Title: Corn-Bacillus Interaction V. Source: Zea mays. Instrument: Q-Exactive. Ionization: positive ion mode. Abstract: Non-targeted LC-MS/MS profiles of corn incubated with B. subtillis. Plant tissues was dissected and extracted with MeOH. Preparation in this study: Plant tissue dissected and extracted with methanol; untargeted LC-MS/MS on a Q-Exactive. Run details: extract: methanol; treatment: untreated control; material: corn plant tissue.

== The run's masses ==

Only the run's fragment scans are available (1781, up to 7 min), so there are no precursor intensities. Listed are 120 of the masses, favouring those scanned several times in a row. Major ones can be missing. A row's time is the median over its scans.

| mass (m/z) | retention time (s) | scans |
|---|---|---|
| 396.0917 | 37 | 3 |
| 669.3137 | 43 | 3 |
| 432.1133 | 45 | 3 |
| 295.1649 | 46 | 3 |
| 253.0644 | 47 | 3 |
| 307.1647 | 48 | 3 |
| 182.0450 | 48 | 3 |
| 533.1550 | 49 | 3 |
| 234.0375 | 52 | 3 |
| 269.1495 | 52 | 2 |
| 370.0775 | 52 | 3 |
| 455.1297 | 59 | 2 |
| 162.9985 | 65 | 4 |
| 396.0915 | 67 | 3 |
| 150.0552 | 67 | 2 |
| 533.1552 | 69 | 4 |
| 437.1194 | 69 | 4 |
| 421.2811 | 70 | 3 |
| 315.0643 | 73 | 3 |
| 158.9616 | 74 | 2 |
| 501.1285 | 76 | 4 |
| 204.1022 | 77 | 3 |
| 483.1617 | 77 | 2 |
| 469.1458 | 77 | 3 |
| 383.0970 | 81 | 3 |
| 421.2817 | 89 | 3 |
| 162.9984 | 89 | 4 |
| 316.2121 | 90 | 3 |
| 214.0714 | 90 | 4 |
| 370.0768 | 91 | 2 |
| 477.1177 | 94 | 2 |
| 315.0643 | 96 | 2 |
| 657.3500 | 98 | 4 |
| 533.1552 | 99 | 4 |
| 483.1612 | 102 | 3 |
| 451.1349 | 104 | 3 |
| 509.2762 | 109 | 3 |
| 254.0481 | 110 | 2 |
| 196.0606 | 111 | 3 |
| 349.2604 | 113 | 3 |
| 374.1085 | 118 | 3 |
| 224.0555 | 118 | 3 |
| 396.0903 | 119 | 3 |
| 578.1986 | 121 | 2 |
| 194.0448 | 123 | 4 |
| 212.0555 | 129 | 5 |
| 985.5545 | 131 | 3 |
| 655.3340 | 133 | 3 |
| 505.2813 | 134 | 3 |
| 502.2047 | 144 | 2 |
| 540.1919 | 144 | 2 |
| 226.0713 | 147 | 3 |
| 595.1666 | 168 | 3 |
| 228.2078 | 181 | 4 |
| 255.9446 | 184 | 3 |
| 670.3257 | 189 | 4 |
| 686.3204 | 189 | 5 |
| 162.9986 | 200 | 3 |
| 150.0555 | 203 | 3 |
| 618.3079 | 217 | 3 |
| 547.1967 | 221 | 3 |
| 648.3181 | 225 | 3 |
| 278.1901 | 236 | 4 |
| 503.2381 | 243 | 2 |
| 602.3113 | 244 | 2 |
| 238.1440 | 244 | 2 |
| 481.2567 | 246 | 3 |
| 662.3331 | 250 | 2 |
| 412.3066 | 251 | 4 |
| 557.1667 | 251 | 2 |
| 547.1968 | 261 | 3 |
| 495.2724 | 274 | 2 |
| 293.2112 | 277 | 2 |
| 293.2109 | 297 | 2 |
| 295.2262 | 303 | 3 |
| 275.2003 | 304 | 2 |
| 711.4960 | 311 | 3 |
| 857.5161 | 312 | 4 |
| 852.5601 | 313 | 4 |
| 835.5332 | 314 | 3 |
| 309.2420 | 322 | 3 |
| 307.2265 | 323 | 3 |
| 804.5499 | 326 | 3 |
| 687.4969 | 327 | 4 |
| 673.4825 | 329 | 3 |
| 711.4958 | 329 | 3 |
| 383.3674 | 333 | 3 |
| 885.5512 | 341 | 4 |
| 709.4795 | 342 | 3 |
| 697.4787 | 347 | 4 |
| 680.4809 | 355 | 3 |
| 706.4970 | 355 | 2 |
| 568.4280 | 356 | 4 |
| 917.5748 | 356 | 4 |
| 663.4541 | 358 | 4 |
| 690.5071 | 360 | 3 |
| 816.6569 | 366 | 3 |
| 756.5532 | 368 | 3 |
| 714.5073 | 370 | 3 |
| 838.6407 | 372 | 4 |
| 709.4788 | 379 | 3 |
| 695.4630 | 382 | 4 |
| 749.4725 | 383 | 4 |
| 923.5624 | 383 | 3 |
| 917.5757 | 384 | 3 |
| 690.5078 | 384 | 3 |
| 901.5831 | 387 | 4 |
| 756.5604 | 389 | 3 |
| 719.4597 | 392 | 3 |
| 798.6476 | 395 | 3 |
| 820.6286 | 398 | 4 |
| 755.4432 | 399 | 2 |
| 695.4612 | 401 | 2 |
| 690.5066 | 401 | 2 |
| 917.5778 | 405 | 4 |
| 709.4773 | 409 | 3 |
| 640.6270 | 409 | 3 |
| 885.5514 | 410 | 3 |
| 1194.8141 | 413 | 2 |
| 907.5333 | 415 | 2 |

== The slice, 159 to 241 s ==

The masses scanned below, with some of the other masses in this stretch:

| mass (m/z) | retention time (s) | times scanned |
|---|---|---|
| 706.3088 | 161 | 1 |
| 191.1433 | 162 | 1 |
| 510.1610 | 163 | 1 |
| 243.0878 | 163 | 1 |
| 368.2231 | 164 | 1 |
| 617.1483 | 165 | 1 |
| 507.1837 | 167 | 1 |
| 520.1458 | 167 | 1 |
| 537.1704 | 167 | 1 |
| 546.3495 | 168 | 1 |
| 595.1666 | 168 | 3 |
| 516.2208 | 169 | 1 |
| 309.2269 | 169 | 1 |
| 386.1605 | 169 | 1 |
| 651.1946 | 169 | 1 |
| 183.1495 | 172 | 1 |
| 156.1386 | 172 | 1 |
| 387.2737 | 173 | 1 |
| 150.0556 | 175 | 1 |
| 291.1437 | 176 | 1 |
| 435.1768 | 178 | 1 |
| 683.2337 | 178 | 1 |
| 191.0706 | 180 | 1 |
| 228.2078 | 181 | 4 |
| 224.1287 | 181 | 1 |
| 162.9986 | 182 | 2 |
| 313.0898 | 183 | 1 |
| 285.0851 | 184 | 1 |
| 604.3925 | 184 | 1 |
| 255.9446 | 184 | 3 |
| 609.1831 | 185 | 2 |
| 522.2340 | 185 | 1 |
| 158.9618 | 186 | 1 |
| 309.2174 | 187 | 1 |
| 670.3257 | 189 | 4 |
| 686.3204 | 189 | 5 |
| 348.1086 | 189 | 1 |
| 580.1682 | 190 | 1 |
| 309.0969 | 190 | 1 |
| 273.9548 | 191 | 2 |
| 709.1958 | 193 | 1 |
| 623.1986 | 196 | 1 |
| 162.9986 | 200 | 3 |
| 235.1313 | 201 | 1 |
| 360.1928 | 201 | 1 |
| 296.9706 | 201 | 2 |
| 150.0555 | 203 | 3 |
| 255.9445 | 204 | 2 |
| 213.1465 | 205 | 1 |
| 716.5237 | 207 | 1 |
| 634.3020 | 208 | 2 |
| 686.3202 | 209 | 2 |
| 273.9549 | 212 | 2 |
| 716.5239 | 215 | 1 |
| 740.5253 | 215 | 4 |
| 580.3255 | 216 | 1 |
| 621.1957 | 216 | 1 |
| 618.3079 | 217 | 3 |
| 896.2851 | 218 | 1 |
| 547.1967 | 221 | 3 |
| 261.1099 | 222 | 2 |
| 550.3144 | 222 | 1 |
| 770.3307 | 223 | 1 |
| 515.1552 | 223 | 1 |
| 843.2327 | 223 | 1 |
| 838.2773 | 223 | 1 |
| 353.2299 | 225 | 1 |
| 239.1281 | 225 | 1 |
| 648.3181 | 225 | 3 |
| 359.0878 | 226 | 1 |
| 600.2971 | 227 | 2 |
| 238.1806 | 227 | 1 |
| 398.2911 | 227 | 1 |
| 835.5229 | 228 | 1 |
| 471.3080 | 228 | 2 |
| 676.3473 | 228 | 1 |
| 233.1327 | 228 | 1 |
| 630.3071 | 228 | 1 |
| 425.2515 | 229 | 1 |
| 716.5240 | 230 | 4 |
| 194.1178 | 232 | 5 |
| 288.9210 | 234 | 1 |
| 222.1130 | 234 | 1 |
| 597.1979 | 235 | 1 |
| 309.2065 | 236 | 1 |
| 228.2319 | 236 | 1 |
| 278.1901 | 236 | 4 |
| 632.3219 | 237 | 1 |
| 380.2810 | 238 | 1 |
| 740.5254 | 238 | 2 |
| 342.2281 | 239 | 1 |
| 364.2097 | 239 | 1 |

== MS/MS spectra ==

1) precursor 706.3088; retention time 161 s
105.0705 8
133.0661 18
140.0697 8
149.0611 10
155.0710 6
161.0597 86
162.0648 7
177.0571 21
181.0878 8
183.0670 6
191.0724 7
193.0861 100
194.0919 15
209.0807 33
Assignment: The ion is C35H48NO14+.
Peaks:
209.0807: C11H13O4+
193.0861: C11H13O3+
177.0571: C13H7N+•
161.0597: C10H9O2+
155.0710: C8H11O3+
105.0705: C8H9+

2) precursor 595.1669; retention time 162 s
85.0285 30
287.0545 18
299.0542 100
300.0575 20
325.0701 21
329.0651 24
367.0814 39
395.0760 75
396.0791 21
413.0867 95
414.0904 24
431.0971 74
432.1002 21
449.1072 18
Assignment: The ion is C27H31O15+.
Peaks:
449.1072: C21H21O11+
431.0971: C21H19O10+
413.0867: C21H17O9+
367.0814: C20H15O7+
329.0651: C17H13O7+
325.0701: C18H13O6+
299.0542: C16H11O6+
287.0545: C15H11O6+
85.0285: C4H5O2+

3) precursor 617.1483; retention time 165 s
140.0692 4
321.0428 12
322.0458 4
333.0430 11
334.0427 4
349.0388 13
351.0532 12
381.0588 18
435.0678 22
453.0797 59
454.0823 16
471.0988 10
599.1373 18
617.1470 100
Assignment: Likely 2''-O-rhamnosylisoorietin, CC1OC(OC2C(c3c(O)cc4oc(-c5ccc(O)c(O)c5)cc(=O)c4c3O)OC(CO)C(O)C2O)C(O)C(O)C1O or a close isomer (C27H30O15, [M+Na]+).
Possible structures for C27H30O15 [M+Na]+ (probability):
2''-O-rhamnosylisoorietin, CC1OC(OC2C(c3c(O)cc4oc(-c5ccc(O)c(O)c5)cc(=O)c4c3O)OC(CO)C(O)C2O)C(O)C(O)C1O: 0.32
Orientin 2''-O-rhamnoside, CC1OC(OC2C(c3c(O)cc(O)c4c(=O)cc(-c5ccc(O)c(O)c5)oc34)OC(CO)C(O)C2O)C(O)C(O)C1O: 0.04
not listed: 0.64
Peaks:
617.1470: C27H30NaO15+ (precursor)
599.1373: C27H28NaO14+ (loss of H2O)
453.0797: C21H18NaO10+
435.0678: C21H16NaO9+
351.0532: C10H16NaO12+
333.0430: C10H14NaO11+
321.0428: C9H14NaO11+

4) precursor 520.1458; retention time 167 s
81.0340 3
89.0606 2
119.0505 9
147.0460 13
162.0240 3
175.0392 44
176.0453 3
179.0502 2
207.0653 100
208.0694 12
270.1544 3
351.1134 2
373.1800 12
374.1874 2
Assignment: The ion is C24H26NO12+.
Peaks:
207.0653: C11H11O4+
175.0392: C10H7O3+

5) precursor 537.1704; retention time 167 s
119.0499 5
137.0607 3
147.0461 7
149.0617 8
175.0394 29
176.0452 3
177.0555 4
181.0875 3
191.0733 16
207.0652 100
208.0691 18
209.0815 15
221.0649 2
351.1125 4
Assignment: The ion is C24H29N2O12+.
Peaks:
209.0815: C11H13O4+
207.0652: C11H11O4+
191.0733: C14H9N+•
177.0555: C10H9O3+
175.0394: C10H7O3+
119.0499: C8H7O+

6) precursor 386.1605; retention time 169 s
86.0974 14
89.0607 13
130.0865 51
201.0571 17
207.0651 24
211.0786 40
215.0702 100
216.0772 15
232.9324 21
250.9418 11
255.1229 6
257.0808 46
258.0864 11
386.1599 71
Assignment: By mass alone: 130.0865 C6H12NO2+, 89.0607 C4H9O2+, 86.0974 C5H12N+. No formula scored well. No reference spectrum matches.

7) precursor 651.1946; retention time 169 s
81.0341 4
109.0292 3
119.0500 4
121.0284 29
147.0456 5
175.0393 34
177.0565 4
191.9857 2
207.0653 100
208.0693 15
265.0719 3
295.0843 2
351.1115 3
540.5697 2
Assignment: [M+H-H2O]+ of C30H36O17; a weak lead is Tenuifoliside B, COc1cc(C=CC(=O)OC2C(O)C(CO)OC2(CO)OC2OC(COC(=O)c3ccc(O)cc3)C(O)C(O)C2O)cc(OC)c1O or something close to it. Class: Cinnamic acids and derivatives.
Peaks:
207.0653: C11H11O4+
175.0393: C10H7O3+
121.0284: C7H5O2+
119.0500: C8H7O+

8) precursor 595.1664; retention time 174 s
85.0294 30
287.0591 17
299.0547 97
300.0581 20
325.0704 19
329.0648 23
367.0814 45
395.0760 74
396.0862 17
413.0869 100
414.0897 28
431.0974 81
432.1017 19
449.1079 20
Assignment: Comes out with scan 3, and together they fit one molecule, C27H30O15, as [M+Na]+ there and [M+H]+ here. So this ion is probably C27H31O15+.
Peaks:
449.1079: C21H21O11+
431.0974: C21H19O10+
413.0869: C21H17O9+
396.0862: C21H16O8+•
367.0814: C20H15O7+
329.0648: C17H13O7+
325.0704: C18H13O6+
299.0547: C16H11O6+
85.0294: C4H5O2+

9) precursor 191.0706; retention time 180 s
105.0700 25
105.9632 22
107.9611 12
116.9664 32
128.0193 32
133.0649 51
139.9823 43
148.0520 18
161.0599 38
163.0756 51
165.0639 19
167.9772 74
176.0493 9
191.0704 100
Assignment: Best ion formula, uncertain: C11H11O3+. The call may need more than this one scan.

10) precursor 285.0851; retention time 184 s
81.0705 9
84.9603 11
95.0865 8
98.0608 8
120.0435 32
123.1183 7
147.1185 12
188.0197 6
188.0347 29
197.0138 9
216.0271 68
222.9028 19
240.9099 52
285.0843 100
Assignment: By mass alone: 98.0608 C5H8NO+, 95.0865 C7H11+, 81.0705 C6H9+. No formula scored well. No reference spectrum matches.

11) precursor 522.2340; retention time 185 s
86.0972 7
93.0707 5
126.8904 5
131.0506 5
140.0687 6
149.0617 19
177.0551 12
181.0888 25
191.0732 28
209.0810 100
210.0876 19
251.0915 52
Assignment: The ion is C26H36NO10+.
Peaks:
251.0915: C13H15O5+
210.0876: C11H14O4+•
209.0810: C11H13O4+
191.0732: C14H9N+•
181.0888: C13H11N+•
177.0551: C10H9O3+
93.0707: C7H9+

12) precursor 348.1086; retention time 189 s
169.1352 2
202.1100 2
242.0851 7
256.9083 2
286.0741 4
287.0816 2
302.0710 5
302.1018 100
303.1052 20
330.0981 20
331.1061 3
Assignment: Losses from the precursor: H2O to 330.0981, CH2O2 to 302.1018. No formula scored well. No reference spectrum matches.

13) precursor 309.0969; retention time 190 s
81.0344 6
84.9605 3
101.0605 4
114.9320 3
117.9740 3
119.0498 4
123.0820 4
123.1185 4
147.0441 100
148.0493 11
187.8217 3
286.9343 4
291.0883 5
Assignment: Losses from the precursor: C6H10O5 to 147.0441. By mass alone: 81.0344 C5H5O+. No formula scored well. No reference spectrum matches.

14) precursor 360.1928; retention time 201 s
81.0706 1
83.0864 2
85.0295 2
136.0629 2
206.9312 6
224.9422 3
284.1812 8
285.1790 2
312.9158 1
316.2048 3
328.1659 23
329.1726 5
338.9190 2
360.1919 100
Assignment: Losses from the precursor: CH4O to 328.1659. By mass alone: 83.0864 C6H11+, 81.0706 C6H9+. No formula scored well. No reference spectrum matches.

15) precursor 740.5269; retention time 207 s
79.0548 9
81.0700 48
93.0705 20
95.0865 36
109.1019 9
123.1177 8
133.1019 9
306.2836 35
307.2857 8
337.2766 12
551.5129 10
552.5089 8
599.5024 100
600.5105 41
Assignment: [M+H]+ of PE 36:4, C41H74NO8P (rule-based lipid annotation).
Peaks:
600.5105: C35H71NO4P+
599.5024: C39H67O4+
337.2766: C24H35N+•
133.1019: C10H13+
123.1177: C9H15+
109.1019: C8H13+
95.0865: C7H11+
93.0705: C7H9+
81.0700: C6H9+
79.0548: C6H7+

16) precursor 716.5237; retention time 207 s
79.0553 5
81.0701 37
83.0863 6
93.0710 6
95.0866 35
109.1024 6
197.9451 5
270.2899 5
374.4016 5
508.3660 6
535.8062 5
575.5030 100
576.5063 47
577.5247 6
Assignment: Lipid: PE 34:2 (C39H74NO8P, [M+H]+).
Peaks:
575.5030: C37H67O4+
95.0866: C7H11+
83.0863: C6H11+
81.0701: C6H9+

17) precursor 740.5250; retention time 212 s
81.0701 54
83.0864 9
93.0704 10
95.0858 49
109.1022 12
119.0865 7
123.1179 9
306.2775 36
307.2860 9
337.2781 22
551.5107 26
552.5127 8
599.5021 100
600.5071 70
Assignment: Lipid: PE 36:4 (C41H74NO8P, [M+H]+). Sum composition; the individual chains are not resolved.
Peaks:
599.5021: C39H67O4+
337.2781: C24H35N+•
306.2775: C20H36NO+
123.1179: C9H15+
119.0865: C9H11+
109.1022: C8H13+
95.0858: C7H11+
93.0704: C7H9+
83.0864: C6H11+
81.0701: C6H9+

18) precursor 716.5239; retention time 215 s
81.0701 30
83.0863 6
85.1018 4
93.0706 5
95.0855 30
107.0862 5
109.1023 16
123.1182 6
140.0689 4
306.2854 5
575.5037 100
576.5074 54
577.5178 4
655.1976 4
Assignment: Level 3: PE 34:2 | C39H74NO8P | [M+H]+.
Peaks:
575.5037: C37H67O4+
107.0862: C8H11+
95.0855: C7H11+
93.0706: C7H9+
85.1018: C6H13+
83.0863: C6H11+
81.0701: C6H9+

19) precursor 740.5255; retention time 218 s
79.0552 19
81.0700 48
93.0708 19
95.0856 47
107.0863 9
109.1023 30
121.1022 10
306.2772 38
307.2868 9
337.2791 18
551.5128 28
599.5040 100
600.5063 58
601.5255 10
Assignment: phosphatidylethanolamine; PE 36:4; C41H74NO8P; [M+H]+.
Peaks:
599.5040: C39H67O4+
121.1022: C9H13+
107.0863: C8H11+
95.0856: C7H11+
93.0708: C7H9+
81.0700: C6H9+
79.0552: C6H7+

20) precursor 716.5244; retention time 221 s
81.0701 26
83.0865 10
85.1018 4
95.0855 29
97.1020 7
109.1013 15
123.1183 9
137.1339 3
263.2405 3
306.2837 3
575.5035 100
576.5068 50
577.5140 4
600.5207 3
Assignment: Fragments are those of a phosphatidylethanolamine. Mass fits PE 34:2, C39H74NO8P, as [M+H]+.
Peaks:
575.5035: C37H67O4+
109.1013: C8H13+
97.1020: C7H13+
95.0855: C7H11+
85.1018: C6H13+
83.0865: C6H11+
81.0701: C6H9+

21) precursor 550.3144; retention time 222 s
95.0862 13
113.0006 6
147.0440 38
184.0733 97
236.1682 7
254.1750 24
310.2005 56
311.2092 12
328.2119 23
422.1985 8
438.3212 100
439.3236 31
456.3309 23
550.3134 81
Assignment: Best ion formula, uncertain: C26H49NO9P+. Class: Glycerophospholipids.
Peaks:
550.3134: C26H49NO9P+ (precursor)
456.3309: C25H46NO6+ (loss of CH3O3P)
438.3212: C25H44NO5+
328.2119: C17H30NO5+
311.2092: C17H29NO4+•
310.2005: C17H28NO4+
254.1750: C14H24NO3+
184.0733: C5H15NO4P+
147.0440: C9H7O2+
113.0006: CH6O4P+
95.0862: C7H11+

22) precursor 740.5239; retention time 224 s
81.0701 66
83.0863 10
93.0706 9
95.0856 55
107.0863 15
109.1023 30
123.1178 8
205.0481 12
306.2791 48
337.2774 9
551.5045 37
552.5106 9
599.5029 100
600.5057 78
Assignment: Fragments are those of a phosphatidylethanolamine. Mass fits PE 36:4, C41H74NO8P, as [M+H]+.
Peaks:
599.5029: C39H67O4+
551.5045: C35H67O4+
306.2791: C20H36NO+
205.0481: C4H14O7P+
123.1178: C9H15+
107.0863: C8H11+
95.0856: C7H11+
93.0706: C7H9+
83.0863: C6H11+
81.0701: C6H9+

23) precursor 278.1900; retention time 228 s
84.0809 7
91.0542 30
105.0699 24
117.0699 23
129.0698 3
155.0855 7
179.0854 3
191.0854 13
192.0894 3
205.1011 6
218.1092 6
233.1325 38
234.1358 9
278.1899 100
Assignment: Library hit: Amitriptyline; C20H23N; [M+H]+; CN(C)CCC=C1c2ccccc2CCc2ccccc21.
Peaks:
278.1899: C20H24N+ (precursor)
233.1325: C18H17+ (loss of C2H7N)
218.1092: C17H14+•
205.1011: C16H13+ (piece *C=C1c2ccccc2CCc2ccccc21)
191.0854: C15H11+ (loss of C5H13N)
179.0854: C14H11+ (loss of C6H13N)
155.0855: C12H11+
129.0698: C10H9+
117.0699: C9H9+
105.0699: C8H9+
91.0542: C7H7+ benzyl/tropylium
84.0809: C5H10N+

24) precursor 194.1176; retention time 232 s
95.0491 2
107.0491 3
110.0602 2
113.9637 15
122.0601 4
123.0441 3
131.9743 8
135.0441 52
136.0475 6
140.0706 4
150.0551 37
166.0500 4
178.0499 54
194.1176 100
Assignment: C11H16NO2+; most likely C11H15NO2 as [M+H]+. No structure assigned.
Peaks:
194.1176: C11H16NO2+ (precursor)
150.0551: C8H8NO2+ (loss of C3H8)
140.0706: C7H10NO2+ (loss of C4H6)
135.0441: C8H7O2+ (loss of C3H9N)
123.0441: C7H7O2+ (loss of C4H9N)
122.0601: C7H8NO+ (loss of C4H8O)
110.0602: C6H8NO+ (loss of C5H8O)
107.0491: C7H7O+ (loss of C4H9NO)
95.0491: C6H7O+ (loss of C5H9NO)

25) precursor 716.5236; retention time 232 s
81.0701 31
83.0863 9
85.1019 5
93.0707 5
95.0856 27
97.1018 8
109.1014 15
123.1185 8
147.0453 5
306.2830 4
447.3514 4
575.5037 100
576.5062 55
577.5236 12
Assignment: Level 3: PE 34:2 | C39H74NO8P | [M+H]+. Sum composition; the individual chains are not resolved.
Peaks:
575.5037: C37H67O4+
109.1014: C8H13+
97.1018: C7H13+
95.0856: C7H11+
93.0707: C7H9+
85.1019: C6H13+
83.0863: C6H11+
81.0701: C6H9+

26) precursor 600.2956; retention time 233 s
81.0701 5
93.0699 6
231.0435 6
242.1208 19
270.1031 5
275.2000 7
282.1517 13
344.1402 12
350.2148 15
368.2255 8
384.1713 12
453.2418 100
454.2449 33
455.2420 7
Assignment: Best ion formula, uncertain: C28H46N3O9S+. This ion alone may not settle the call.
Peaks:
453.2418: C23H37N2O5S+
384.1713: C18H28N2O5S+•
368.2255: C20H34NO3S+
350.2148: C20H32NO2S+
344.1402: C15H24N2O5S+•
282.1517: C15H24NO2S+
275.2000: C18H27O2+
270.1031: C18H12N3+
242.1208: C12H20NO2S+
93.0699: C7H9+
81.0701: C6H9+

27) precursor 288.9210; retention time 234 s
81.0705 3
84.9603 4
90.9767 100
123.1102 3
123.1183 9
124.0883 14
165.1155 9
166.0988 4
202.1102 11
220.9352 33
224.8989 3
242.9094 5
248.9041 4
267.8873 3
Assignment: Reads as inorganic or metal-containing ion.

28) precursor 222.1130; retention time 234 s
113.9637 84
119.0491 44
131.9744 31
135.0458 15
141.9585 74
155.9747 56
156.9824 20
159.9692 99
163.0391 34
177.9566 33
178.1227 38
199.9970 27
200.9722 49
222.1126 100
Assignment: Best ion formula, uncertain: C12H16NO3+. A better scan would help confirm this. Some main peaks are unassigned, so the spectrum may be mixed.

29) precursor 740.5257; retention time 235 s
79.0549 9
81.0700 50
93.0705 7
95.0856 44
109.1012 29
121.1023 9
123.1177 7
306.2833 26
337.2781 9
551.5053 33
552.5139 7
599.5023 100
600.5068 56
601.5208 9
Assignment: PE 36:4, C41H74NO8P, [M+H]+; phosphatidylethanolamine by its class-specific fragments. Only the total of carbons and double bonds is known.
Peaks:
601.5208: C39H69O4+
599.5023: C39H67O4+
552.5139: C38H66NO+
551.5053: C35H67O4+
123.1177: C9H15+
109.1012: C8H13+
95.0856: C7H11+
93.0705: C7H9+
81.0700: C6H9+
79.0549: C6H7+

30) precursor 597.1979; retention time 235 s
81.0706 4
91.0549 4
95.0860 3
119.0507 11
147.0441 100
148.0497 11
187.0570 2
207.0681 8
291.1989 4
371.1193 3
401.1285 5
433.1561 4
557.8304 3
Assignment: Best ion formula, uncertain: C31H33O12+.
Peaks:
147.0441: C9H7O2+
81.0706: C6H9+

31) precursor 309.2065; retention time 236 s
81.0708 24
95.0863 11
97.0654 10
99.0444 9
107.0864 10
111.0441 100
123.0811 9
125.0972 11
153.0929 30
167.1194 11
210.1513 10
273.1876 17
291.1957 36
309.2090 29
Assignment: Tentatively the lipid FA 18:4;O2 (C18H28O4, [M+H]+).
Peaks:
309.2090: C18H29O4+ (precursor)
291.1957: C18H27O3+ (loss of H2O)
123.0811: C8H11O+
111.0441: C6H7O2+
107.0864: C8H11+
99.0444: C5H7O2+
97.0654: C6H9O+
95.0863: C7H11+
81.0708: C6H9+

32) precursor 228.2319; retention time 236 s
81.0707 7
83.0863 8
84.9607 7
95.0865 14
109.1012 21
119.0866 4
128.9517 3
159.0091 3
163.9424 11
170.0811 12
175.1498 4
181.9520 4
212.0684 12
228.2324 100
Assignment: Best ion formula, uncertain: C14H30NO+.

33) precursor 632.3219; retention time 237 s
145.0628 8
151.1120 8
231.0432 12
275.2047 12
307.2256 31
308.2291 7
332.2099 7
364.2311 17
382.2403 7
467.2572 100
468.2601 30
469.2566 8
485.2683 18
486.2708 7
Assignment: Best ion formula, uncertain: C29H50N3O10S+. A better scan would help confirm this.
Peaks:
485.2683: C24H41N2O6S+
467.2572: C24H39N2O5S+
382.2403: C21H36NO3S+
275.2047: C15H31O2S+
151.1120: C10H15O+

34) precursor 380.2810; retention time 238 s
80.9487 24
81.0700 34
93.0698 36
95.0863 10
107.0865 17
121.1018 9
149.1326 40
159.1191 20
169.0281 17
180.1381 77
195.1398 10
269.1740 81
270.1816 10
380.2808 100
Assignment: Best ion formula, uncertain: C22H38NO4+. The call may need more than this one scan.
Peaks:
380.2808: C22H38NO4+ (precursor)
269.1740: C15H25O4+
180.1381: C11H18NO+
149.1326: C11H17+
121.1018: C9H13+
107.0865: C8H11+
95.0863: C7H11+
93.0698: C7H9+
81.0700: C6H9+

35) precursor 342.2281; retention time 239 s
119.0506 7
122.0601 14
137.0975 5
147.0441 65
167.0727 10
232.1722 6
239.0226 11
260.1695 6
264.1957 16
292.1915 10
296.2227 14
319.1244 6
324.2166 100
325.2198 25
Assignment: Best ion formula, uncertain: C18H32NO5+. The call may need more than this one scan.
Peaks:
324.2166: C18H30NO4+ (loss of H2O)
296.2227: C17H30NO3+ (loss of CH2O2)
292.1915: C17H26NO3+
264.1957: C16H26NO2+ (loss of C2H6O3)
147.0441: C9H7O2+
122.0601: C7H8NO+

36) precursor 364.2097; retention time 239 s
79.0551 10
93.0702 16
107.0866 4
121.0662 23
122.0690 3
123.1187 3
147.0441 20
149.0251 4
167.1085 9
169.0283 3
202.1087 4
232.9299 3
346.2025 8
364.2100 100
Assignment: By mass alone: 93.0702 C7H9+, 79.0551 C6H7+. No formula scored well. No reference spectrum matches.

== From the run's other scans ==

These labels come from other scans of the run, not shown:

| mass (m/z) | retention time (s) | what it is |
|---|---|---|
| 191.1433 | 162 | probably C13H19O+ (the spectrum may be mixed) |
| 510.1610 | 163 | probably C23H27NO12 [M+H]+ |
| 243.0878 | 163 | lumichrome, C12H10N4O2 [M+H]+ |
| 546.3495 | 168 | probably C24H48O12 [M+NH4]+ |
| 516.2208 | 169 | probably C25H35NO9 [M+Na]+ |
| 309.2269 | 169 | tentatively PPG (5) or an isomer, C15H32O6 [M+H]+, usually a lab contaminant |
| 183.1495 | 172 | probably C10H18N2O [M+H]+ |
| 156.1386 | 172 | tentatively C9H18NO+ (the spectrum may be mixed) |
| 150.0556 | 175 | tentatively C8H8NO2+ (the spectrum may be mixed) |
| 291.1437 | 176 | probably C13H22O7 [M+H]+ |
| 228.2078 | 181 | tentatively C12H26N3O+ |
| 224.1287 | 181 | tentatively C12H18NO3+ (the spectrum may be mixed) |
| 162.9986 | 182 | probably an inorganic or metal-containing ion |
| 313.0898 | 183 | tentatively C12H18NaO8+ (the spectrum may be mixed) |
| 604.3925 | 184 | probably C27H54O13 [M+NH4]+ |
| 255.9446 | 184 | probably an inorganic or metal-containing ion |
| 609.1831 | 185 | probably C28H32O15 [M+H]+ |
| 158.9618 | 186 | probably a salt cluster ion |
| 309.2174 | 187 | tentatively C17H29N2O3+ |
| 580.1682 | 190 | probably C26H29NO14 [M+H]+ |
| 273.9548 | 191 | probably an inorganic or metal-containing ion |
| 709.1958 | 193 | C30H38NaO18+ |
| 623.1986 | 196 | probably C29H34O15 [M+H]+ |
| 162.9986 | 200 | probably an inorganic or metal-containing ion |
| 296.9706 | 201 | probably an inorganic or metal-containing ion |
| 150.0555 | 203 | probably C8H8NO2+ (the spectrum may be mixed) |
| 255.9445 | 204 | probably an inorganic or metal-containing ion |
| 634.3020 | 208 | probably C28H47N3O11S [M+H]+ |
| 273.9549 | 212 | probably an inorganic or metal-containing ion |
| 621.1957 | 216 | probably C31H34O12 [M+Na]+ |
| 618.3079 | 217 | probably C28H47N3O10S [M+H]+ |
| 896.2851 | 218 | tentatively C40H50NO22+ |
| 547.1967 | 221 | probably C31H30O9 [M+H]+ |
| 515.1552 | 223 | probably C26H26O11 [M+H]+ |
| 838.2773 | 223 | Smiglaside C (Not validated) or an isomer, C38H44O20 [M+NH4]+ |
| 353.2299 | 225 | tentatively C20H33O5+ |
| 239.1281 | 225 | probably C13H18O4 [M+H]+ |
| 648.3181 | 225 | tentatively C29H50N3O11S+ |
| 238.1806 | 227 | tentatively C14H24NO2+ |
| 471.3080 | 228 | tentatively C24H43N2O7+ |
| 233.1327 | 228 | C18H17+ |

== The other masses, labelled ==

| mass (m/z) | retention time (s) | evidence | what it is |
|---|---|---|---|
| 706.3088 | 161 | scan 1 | C35H48NO14+ |
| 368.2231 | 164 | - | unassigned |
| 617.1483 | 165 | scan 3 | likely 2''-O-rhamnosylisoorietin or an isomer, C27H30O15 [M+Na]+ |
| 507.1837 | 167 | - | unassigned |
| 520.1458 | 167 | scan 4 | C24H26NO12+ |
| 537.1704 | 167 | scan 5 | C24H29N2O12+ |
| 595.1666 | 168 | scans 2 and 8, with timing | probably [M+H]+ of the molecule that gives 617.1483 (likely 2''-O-rhamnosylisoorietin or an isomer) |
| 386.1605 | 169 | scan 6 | unassigned |
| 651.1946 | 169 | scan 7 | tentatively Tenuifoliside B or an isomer, C30H36O17 [M+H-H2O]+ |
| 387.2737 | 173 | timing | probably [2M+Na]+ of the molecule that gives 183.1495 (C10H18N2O) |
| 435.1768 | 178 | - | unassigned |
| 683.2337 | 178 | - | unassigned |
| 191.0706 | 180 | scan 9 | tentatively C11H11O3+ |
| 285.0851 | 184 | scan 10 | unassigned |
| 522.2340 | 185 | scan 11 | C26H36NO10+ |
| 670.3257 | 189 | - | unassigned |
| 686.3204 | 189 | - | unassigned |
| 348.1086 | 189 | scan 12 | unassigned |
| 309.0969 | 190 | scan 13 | unassigned |
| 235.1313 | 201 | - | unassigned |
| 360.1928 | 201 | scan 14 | unassigned |
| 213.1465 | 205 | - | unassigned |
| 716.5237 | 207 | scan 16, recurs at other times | PE 34:2, C39H74NO8P [M+H]+ (perhaps background, or a peak's tail) |
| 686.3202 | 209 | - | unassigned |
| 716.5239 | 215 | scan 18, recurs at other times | PE 34:2, C39H74NO8P [M+H]+ (perhaps background, or a peak's tail) |
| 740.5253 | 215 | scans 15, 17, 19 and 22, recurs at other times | PE 36:4, C41H74NO8P [M+H]+ (perhaps background, or a peak's tail) |
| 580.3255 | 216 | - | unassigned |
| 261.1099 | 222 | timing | probably [M+Na]+ of the molecule that gives 239.1281 (C13H18O4) |
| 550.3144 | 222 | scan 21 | tentatively C26H49NO9P+ |
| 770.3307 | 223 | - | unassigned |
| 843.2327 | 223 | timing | probably [M+Na]+ of the molecule that gives 838.2773 (Smiglaside C (Not validated) or an isomer) |
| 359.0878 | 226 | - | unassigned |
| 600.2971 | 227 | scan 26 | tentatively C28H46N3O9S+ |
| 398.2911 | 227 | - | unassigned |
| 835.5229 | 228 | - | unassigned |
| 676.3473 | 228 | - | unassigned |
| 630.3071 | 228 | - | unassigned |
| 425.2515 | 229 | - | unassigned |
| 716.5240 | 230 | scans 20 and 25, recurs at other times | PE 34:2, C39H74NO8P [M+H]+ (perhaps background, or a peak's tail) |
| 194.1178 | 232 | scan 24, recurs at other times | probably C11H15NO2 [M+H]+ (perhaps background, or a peak's tail) |
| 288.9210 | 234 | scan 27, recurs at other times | probably an inorganic or metal-containing ion (perhaps background, or a peak's tail) |
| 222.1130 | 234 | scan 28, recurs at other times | tentatively C12H16NO3+ (the spectrum may be mixed) (perhaps background, or a peak's tail) |
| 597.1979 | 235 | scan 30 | tentatively C31H33O12+ |
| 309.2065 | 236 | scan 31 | tentatively FA 18:4;O2, C18H28O4 [M+H]+ |
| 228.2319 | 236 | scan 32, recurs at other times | tentatively C14H30NO+ (perhaps background, or a peak's tail) |
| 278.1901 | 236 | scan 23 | putatively Amitriptyline, C20H23N [M+H]+ |
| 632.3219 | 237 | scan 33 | tentatively C29H50N3O10S+ |
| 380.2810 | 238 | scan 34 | tentatively C22H38NO4+ |
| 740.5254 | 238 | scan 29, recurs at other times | PE 36:4, C41H74NO8P [M+H]+ (perhaps background, or a peak's tail) |
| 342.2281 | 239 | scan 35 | tentatively C18H32NO5+ |
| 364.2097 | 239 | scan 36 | unassigned |

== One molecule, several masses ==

- At 165 s, 2 masses probably come from one molecule, likely 2''-O-rhamnosylisoorietin or an isomer (C27H30O15): 617.1483 [M+Na]+ and 595.1666 [M+H]+.
- At 172 s, 2 masses probably come from one molecule, C10H18N2O: 183.1495 [M+H]+ and 387.2737 [2M+Na]+.
- At 223 s, 2 masses probably come from one molecule, Smiglaside C (Not validated) or an isomer (C38H44O20): 838.2773 [M+NH4]+ and 843.2327 [M+Na]+.
- At 225 s, 2 masses probably come from one molecule, C13H18O4: 239.1281 [M+H]+ and 261.1099 [M+Na]+.